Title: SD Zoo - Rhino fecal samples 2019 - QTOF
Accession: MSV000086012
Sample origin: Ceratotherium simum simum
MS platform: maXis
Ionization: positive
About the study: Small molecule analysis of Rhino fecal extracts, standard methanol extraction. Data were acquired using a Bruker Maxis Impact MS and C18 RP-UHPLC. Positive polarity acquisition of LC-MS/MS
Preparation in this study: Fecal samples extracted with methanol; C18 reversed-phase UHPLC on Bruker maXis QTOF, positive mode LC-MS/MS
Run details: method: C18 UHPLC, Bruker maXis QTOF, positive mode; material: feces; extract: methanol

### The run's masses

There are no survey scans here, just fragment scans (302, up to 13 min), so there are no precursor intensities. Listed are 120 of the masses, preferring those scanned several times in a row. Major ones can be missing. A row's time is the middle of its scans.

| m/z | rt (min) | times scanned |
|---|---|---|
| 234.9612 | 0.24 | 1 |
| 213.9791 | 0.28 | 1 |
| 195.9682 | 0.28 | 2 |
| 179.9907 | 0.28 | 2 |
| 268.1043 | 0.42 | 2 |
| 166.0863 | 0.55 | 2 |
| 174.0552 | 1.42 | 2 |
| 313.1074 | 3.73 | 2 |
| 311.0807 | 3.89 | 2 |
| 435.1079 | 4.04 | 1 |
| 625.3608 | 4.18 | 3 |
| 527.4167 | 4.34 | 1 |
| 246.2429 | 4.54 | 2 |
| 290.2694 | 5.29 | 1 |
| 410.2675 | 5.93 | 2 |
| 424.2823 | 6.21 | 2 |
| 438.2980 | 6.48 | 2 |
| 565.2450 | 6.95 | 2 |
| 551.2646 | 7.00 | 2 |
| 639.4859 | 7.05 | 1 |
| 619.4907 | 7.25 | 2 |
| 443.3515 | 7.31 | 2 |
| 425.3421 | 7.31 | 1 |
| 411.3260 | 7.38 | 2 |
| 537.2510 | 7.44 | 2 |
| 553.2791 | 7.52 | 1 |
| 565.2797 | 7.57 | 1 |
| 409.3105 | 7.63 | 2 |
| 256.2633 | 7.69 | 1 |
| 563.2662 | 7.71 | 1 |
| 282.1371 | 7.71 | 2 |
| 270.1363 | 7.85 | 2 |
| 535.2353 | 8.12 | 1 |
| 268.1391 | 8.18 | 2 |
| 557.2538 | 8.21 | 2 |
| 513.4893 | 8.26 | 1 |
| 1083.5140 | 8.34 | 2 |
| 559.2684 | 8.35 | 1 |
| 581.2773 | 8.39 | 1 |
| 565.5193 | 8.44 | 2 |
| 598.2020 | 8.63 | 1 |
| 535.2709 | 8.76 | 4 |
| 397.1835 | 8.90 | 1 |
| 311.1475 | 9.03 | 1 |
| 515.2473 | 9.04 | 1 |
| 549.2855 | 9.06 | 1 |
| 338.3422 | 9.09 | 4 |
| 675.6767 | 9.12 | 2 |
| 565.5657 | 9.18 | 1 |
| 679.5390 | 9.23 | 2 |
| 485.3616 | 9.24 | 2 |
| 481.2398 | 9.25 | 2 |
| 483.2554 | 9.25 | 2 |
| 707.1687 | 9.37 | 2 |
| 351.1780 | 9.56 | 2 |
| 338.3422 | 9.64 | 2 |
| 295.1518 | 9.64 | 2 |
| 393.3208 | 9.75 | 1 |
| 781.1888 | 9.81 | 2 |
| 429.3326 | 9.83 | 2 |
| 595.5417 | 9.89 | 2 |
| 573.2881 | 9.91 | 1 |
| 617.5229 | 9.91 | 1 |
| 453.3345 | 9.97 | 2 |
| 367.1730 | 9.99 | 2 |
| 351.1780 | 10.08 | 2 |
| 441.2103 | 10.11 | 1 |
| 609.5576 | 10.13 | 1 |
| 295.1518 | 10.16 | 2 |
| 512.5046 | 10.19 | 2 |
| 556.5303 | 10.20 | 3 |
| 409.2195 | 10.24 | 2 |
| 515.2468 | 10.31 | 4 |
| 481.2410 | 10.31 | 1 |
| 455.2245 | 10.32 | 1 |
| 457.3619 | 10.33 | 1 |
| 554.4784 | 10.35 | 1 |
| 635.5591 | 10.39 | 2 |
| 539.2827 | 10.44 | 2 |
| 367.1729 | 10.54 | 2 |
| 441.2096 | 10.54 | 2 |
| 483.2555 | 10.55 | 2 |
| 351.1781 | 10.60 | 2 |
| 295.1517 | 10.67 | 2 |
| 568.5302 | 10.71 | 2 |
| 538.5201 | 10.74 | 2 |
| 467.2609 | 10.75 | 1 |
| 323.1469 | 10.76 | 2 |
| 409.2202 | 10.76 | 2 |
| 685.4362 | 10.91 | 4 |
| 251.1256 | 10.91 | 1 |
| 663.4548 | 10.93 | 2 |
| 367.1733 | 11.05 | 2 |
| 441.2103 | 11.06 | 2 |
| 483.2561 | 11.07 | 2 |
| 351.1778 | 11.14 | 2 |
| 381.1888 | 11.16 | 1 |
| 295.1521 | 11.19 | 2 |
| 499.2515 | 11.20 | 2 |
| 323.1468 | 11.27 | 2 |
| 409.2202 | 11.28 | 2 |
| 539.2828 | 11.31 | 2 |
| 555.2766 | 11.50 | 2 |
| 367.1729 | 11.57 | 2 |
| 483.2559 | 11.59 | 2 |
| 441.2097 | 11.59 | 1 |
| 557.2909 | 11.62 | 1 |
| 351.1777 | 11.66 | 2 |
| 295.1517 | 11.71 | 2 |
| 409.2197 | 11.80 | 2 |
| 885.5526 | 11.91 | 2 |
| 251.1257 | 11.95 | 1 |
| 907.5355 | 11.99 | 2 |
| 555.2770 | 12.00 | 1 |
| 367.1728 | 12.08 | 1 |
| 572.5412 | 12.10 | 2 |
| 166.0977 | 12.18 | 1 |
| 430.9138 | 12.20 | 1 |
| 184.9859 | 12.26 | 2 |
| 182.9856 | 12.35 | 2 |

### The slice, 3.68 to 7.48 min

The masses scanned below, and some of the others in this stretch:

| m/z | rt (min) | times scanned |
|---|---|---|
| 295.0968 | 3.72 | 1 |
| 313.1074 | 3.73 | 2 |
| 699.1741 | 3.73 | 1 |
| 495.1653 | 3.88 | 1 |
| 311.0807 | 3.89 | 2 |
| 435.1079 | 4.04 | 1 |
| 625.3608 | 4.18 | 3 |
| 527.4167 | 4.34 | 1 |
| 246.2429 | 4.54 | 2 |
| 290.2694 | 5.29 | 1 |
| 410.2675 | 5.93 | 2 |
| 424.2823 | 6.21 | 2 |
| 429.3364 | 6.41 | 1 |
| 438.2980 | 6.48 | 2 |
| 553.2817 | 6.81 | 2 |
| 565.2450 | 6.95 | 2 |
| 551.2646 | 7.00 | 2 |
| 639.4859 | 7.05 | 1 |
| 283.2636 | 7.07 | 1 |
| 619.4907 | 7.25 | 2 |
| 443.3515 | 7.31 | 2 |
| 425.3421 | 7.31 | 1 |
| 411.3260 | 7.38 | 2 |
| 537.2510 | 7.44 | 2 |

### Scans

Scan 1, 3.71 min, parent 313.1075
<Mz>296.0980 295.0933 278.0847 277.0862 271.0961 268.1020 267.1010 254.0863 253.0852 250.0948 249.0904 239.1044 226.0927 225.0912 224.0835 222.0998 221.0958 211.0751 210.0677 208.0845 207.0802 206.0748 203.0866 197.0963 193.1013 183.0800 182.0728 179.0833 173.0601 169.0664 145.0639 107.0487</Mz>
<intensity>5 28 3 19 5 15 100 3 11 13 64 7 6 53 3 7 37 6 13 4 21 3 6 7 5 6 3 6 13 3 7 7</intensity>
Likely formula C18H16O5 ([M+H]+, ion C18H17O5+).
Peaks:
  107.0487 C7H7O+
  145.0639 C10H9O+
  173.0601 C11H9O2+
  183.0800 C13H11O+
  193.1013 C15H13+
  197.0963 C14H13O+
  203.0866 C16H11+
  207.0802 C15H11O+
  211.0751 C14H11O2+
  221.0958 C16H13O+ (C2H4O4 lost)
  225.0912 C15H13O2+ (C3H4O3 lost)
  249.0904 C17H13O2+ (CH2O2 + H2O lost)
  253.0852 C16H13O3+ (C2H4O2 lost)
  267.1010 C17H15O3+ (CH2O2 lost)
  271.0961 C16H15O4+ (C2H2O lost)
  277.0862 C18H13O3+ (2 H2O lost)

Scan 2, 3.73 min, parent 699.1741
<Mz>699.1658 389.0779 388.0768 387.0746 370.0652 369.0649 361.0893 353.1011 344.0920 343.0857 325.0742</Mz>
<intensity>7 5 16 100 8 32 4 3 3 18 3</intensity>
Formula candidates: C34H35O14S+ 0.16. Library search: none.

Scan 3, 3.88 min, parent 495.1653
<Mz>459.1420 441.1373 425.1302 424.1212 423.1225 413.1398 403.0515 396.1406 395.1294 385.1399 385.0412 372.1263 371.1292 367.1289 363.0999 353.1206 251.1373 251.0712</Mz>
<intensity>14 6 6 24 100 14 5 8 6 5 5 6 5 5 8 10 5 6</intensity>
Tentative composition C27H27O9+. This ion alone may not settle the call.
Peaks:
  251.0712 C16H11O3+
  353.1206 C17H21O8+
  363.0999 C25H15O3+
  371.1292 C24H19O4+
  395.1294 C26H19O4+
  413.1398 C26H21O5+
  423.1225 C27H19O5+
  459.1420 C27H23O7+ (2 H2O lost)

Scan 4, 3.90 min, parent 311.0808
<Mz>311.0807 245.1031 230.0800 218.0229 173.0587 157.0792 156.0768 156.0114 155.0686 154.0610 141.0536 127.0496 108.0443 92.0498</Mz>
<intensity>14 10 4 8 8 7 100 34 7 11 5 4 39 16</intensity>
[M+H]+ of C12H14N4O4S, probably Sulfadimethoxine, COc1cc(NS(=O)(=O)c2ccc(N)cc2)nc(OC)n1. Class: Benzene and substituted derivatives.
Ranked candidates for C12H14N4O4S [M+H]+:
  Sulfadimethoxine, COc1cc(NS(=O)(=O)c2ccc(N)cc2)nc(OC)n1: 79%
  sulphamoprine, COc1cc(OC)nc(NS(=O)(=O)c2ccc(N)cc2)n1: 9%
  Sulfadoxine, COc1ncnc(NS(=O)(=O)c2ccc(N)cc2)c1OC: 5%
  not listed: 7%
Peaks:
  92.0498 C6H6N+ from *c1ccc(N)cc1
  108.0443 C6H6NO+
  154.0610 C6H8N3O2+ from *Nc1cc(OC)nc(OC)n1
  156.0114 C6H6NO2S+ from *S(=O)(=O)c1ccc(N)cc1
  156.0768 C6H10N3O2+ from *Nc1cc(OC)nc(OC)n1
  218.0229 C6H8N3O4S+ from *S(=O)(=O)Nc1cc(OC)nc(OC)n1
  245.1031 C12H13N4O2+ (H2O2S lost)
  311.0807 C12H15N4O4S+ precursor

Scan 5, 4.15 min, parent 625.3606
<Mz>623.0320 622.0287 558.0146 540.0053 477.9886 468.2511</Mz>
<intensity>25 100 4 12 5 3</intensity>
Ion formula C34H49N4O7+; adduct and structure open. This scan alone may not settle the call. Much of the strong signal is not assigned to this ion.

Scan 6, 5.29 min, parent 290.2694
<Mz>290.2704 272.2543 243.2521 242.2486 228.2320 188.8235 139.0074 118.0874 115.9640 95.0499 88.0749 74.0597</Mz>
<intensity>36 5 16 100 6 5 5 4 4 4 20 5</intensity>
Likely formula C16H35NO3 ([M+H]+, ion C16H36NO3+). Class: Organonitrogen compounds.
Ranked candidates for C16H35NO3 [M+H]+:
  N,N-bis(2-hydroxyethyl)dodecan-1-amine oxide, CCCCCCCCCCCC[N+]([O-])(CCO)CCO: 46%
  not listed: 54%
Peaks:
  74.0597 C3H8NO+
  88.0749 C4H10NO+
  95.0499 C6H7O+
  118.0874 C5H12NO2+
  228.2320 C14H30NO+ (C2H6O2 lost)
  242.2486 C15H32NO+ (CH4O2 lost)
  290.2704 C16H36NO3+ precursor

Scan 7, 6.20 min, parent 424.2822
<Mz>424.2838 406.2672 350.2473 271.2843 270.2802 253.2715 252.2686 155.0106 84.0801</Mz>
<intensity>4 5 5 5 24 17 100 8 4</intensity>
Likely formula C20H42NO6P ([M+H]+, ion C20H43NO6P+). Class: Glycerophospholipids.
Peaks:
  155.0106 C3H8O5P+
  252.2686 C17H34N+
  270.2802 C17H36NO+
  350.2473 C17H37NO4P+ (C3H6O2 lost)
  424.2838 C20H43NO6P+ precursor

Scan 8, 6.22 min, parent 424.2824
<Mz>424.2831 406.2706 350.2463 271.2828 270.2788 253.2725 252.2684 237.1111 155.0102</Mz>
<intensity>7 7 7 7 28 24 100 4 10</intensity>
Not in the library, but it fragments like LPE O-16:1 offset by -14.0157 = -CH2. Formula C20H42NO6P, [M+H]+. Reads as one CH2 fewer (demethylated form or lower homolog). The link is tentative.
Peaks:
  155.0102 C3H8O5P+
  252.2684 C17H34N+
  270.2788 C17H36NO+
  350.2463 C17H37NO4P+ (C3H6O2 lost)
  406.2706 C20H41NO5P+ (H2O lost)
  424.2831 C20H43NO6P+ precursor

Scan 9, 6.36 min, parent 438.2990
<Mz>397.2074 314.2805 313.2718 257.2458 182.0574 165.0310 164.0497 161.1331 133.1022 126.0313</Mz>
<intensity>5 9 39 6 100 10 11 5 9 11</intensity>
Likely formula C21H44NO6P ([M+H]+, ion C21H45NO6P+).
Peaks:
  126.0313 C2H9NO3P+
  133.1022 C10H13+
  161.1331 C12H17+
  165.0310 C5H10O4P+
  182.0574 C5H13NO4P+
  257.2458 C16H33O2+
  313.2718 C19H37O3+

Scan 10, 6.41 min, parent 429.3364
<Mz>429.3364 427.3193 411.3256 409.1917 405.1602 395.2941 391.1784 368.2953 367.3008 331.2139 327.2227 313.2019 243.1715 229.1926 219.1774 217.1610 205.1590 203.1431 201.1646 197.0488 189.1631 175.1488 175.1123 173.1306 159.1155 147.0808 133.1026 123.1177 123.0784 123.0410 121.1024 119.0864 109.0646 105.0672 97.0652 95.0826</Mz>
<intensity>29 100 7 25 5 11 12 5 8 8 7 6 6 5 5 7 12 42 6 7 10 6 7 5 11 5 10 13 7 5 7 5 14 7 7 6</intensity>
Tentative composition C28H45O3+.

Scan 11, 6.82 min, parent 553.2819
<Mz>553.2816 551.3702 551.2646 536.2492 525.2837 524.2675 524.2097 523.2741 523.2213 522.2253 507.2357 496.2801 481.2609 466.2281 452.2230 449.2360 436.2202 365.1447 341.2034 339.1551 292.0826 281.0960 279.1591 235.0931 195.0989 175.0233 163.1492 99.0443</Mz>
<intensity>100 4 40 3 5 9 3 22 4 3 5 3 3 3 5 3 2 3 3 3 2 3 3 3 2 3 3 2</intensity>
Tentative composition C30H42NaO8+. This scan alone may not settle the call.

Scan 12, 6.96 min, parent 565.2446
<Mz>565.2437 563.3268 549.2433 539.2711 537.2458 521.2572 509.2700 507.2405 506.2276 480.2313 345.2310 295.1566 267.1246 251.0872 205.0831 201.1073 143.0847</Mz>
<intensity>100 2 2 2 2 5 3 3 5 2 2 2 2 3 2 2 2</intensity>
Tentative composition C33H33N4O5+. This scan alone may not settle the call.
Ranked candidates for C33H32N4O5 [M+H]+:
  C=CC1=C(C)c2nc1cc1[nH]c(cc3nc(cc4[nH]c([o+]2)c(C=C)c4C)C(C)=C3CCC(=O)O)c(CCC(=O)[O-])c1C: 12%
  C=Cc1c(C)c2cc3nc(c4c5nc(cc6[nH]c(cc1[nH]2)c(C)c6CC)C(C)=C5C(=O)OC(=O)C4)C(CCC(=O)O)C3: 4%
  not listed: 84%
Peaks:
  143.0847 C11H11+
  205.0831 C7H13N2O5+
  251.0872 C20H11+
  507.2405 C31H31N4O3+ (C2H2O2 lost)
  521.2572 C32H33N4O3+ (CO2 lost)
  537.2458 C32H33N4O4+ (CO lost)
  565.2437 C33H33N4O5+ precursor

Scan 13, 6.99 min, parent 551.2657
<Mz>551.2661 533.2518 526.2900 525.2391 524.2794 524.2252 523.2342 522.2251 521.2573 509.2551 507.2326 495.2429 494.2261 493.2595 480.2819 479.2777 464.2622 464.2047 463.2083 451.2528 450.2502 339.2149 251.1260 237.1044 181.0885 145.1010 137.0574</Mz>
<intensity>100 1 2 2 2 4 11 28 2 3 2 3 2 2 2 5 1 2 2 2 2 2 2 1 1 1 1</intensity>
Likely formula C33H34N4O4 ([M+H]+, ion C33H35N4O4+). Class: Tetrapyrroles and derivatives.
Ranked candidates for C33H34N4O4 [M+H]+:
  CCCC1=C(C)c2cc3nc(cc4[nH]c(cc5[nH]c6c(c1n2)C(=O)OC(=O)c6c5C)C(CC)C4C)C(C(C)=O)=C3C: 20%
  CCC1=C(C)C2=NC1=CC1=NC3=C(C(=O)OC(=O)C3=C1C)C1=NC(=CC3=NC(=C2)C(CC)=C3C)C(C)C1CCCO (in silico): 5%
  not listed: 75%
Peaks:
  145.1010 C11H13+
  451.2528 C29H31N4O+
  464.2622 C32H34NO2+ (CHN3O2 lost)
  479.2777 C31H35N4O+ (C2O3 lost)
  493.2595 C31H33N4O2+ (C2H2O2 lost)
  495.2429 C30H31N4O3+ (C3H4O lost)
  509.2551 C31H33N4O3+ (C2H2O lost)
  521.2573 C32H33N4O3+ (CH2O lost)
  523.2342 C31H31N4O4+ (C2H4 lost)
  533.2518 C33H33N4O3+ (H2O lost)
  551.2661 C33H35N4O4+ precursor

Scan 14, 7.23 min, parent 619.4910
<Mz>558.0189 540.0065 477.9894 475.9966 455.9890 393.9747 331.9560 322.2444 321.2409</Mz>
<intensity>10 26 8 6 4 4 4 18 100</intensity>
Ion formula C36H68NaO6+; adduct and structure open.

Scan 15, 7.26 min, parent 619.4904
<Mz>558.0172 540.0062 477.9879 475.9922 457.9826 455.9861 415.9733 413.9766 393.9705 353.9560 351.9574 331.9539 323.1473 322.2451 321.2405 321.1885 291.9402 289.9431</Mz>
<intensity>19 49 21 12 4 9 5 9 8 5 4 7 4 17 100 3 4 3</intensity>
Ion formula C36H68NaO6+; adduct and structure open.

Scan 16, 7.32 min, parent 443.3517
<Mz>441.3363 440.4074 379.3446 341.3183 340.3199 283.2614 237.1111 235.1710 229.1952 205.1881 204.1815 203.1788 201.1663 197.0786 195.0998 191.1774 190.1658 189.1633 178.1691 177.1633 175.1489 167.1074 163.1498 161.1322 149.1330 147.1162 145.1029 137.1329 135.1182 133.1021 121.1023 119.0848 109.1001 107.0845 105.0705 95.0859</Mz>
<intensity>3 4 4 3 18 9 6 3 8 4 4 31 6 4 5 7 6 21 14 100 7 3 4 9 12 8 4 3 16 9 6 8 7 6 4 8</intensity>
Likely formula C29H46O3 ([M+H]+, ion C29H47O3+). Class: Prenol lipids.
Peaks:
  95.0859 C7H11+
  107.0845 C8H11+
  109.1001 C8H13+
  119.0848 C9H11+
  121.1023 C9H13+
  133.1021 C10H13+
  135.1182 C10H15+
  147.1162 C11H15+
  149.1330 C11H17+
  161.1322 C12H17+
  175.1489 C13H19+
  177.1633 C13H21+
  189.1633 C14H21+
  203.1788 C15H23+
  229.1952 C17H25+
  283.2614 C18H35O2+

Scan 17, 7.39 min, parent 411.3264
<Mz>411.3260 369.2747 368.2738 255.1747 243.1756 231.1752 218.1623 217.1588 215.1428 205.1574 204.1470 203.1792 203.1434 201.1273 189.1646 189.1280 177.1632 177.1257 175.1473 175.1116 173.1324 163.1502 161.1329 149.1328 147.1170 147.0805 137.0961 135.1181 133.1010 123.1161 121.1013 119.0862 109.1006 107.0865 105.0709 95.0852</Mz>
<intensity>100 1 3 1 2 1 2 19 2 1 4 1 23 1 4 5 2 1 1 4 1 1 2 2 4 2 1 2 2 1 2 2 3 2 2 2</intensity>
Ion formula C28H43O2+; adduct and structure open.
Peaks:
  95.0852 C7H11+
  105.0709 C8H9+
  107.0865 C8H11+
  109.1006 C8H13+
  119.0862 C9H11+
  121.1013 C9H13+
  123.1161 C9H15+
  133.1010 C10H13+
  135.1181 C10H15+
  137.0961 C9H13O+
  147.0805 C10H11O+
  147.1170 C11H15+
  149.1328 C11H17+
  161.1329 C12H17+
  173.1324 C13H17+
  175.1116 C12H15O+
  175.1473 C13H19+
  177.1632 C13H21+
  189.1280 C13H17O+
  189.1646 C14H21+
  201.1273 C14H17O+
  203.1434 C14H19O+
  203.1792 C15H23+
  205.1574 C14H21O+
  215.1428 C15H19O+
  217.1588 C15H21O+
  231.1752 C16H23O+
  243.1756 C17H23O+
  255.1747 C18H23O+
  411.3260 C28H43O2+ precursor

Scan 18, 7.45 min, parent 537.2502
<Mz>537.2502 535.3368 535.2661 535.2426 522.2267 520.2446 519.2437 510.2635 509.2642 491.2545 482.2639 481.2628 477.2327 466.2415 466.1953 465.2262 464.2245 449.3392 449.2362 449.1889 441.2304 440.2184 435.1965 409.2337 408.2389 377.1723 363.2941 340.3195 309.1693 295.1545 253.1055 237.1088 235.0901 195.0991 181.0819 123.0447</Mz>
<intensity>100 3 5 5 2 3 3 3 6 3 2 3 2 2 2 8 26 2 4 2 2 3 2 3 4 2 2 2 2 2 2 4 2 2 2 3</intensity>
Tentative composition C32H33N4O4+. This scan alone may not settle the call.

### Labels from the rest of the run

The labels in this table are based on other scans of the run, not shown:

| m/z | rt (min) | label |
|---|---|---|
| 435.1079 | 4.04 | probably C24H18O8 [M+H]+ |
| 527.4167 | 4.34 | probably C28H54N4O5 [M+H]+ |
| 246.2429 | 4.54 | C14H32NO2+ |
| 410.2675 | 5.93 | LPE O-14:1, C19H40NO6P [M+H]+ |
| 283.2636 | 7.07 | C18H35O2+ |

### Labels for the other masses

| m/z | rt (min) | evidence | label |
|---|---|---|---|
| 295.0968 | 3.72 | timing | probably [M+H-H2O]+ of the molecule that gives 313.1074 (C18H16O5) |
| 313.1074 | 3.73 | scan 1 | probably C18H16O5 [M+H]+ |
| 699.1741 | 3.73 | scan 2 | no label |
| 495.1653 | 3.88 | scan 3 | tentatively C27H27O9+ |
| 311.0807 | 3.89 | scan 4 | likely Sulfadimethoxine, C12H14N4O4S [M+H]+, often an added standard |
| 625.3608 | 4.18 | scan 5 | probably C34H49N4O7+ (the spectrum may be mixed) |
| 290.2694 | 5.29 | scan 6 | probably C16H35NO3 [M+H]+ |
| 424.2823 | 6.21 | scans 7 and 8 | probably C20H42NO6P [M+H]+ |
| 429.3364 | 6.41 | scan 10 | tentatively C28H45O3+ |
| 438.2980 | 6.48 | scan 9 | probably C21H44NO6P [M+H]+ |
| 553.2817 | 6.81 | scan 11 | tentatively C30H42NaO8+ |
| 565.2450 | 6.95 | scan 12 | tentatively C33H33N4O5+ |
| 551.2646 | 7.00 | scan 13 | probably C33H34N4O4 [M+H]+ |
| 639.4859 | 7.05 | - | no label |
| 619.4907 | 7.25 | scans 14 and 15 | C36H68NaO6+ |
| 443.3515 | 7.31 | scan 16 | probably C29H46O3 [M+H]+ |
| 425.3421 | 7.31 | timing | probably [M+H-H2O]+ of the molecule that gives 443.3515 (C29H46O3) |
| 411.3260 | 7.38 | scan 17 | C28H43O2+ |
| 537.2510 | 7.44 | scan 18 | tentatively C32H33N4O4+ |

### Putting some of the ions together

- At 3.73 min, 2 masses probably come from one molecule, C18H16O5: 313.1074 [M+H]+ and 295.0968 [M+H-H2O]+.
- At 7.31 min, 2 masses probably come from one molecule, C29H46O3: 443.3515 [M+H]+ and 425.3421 [M+H-H2O]+.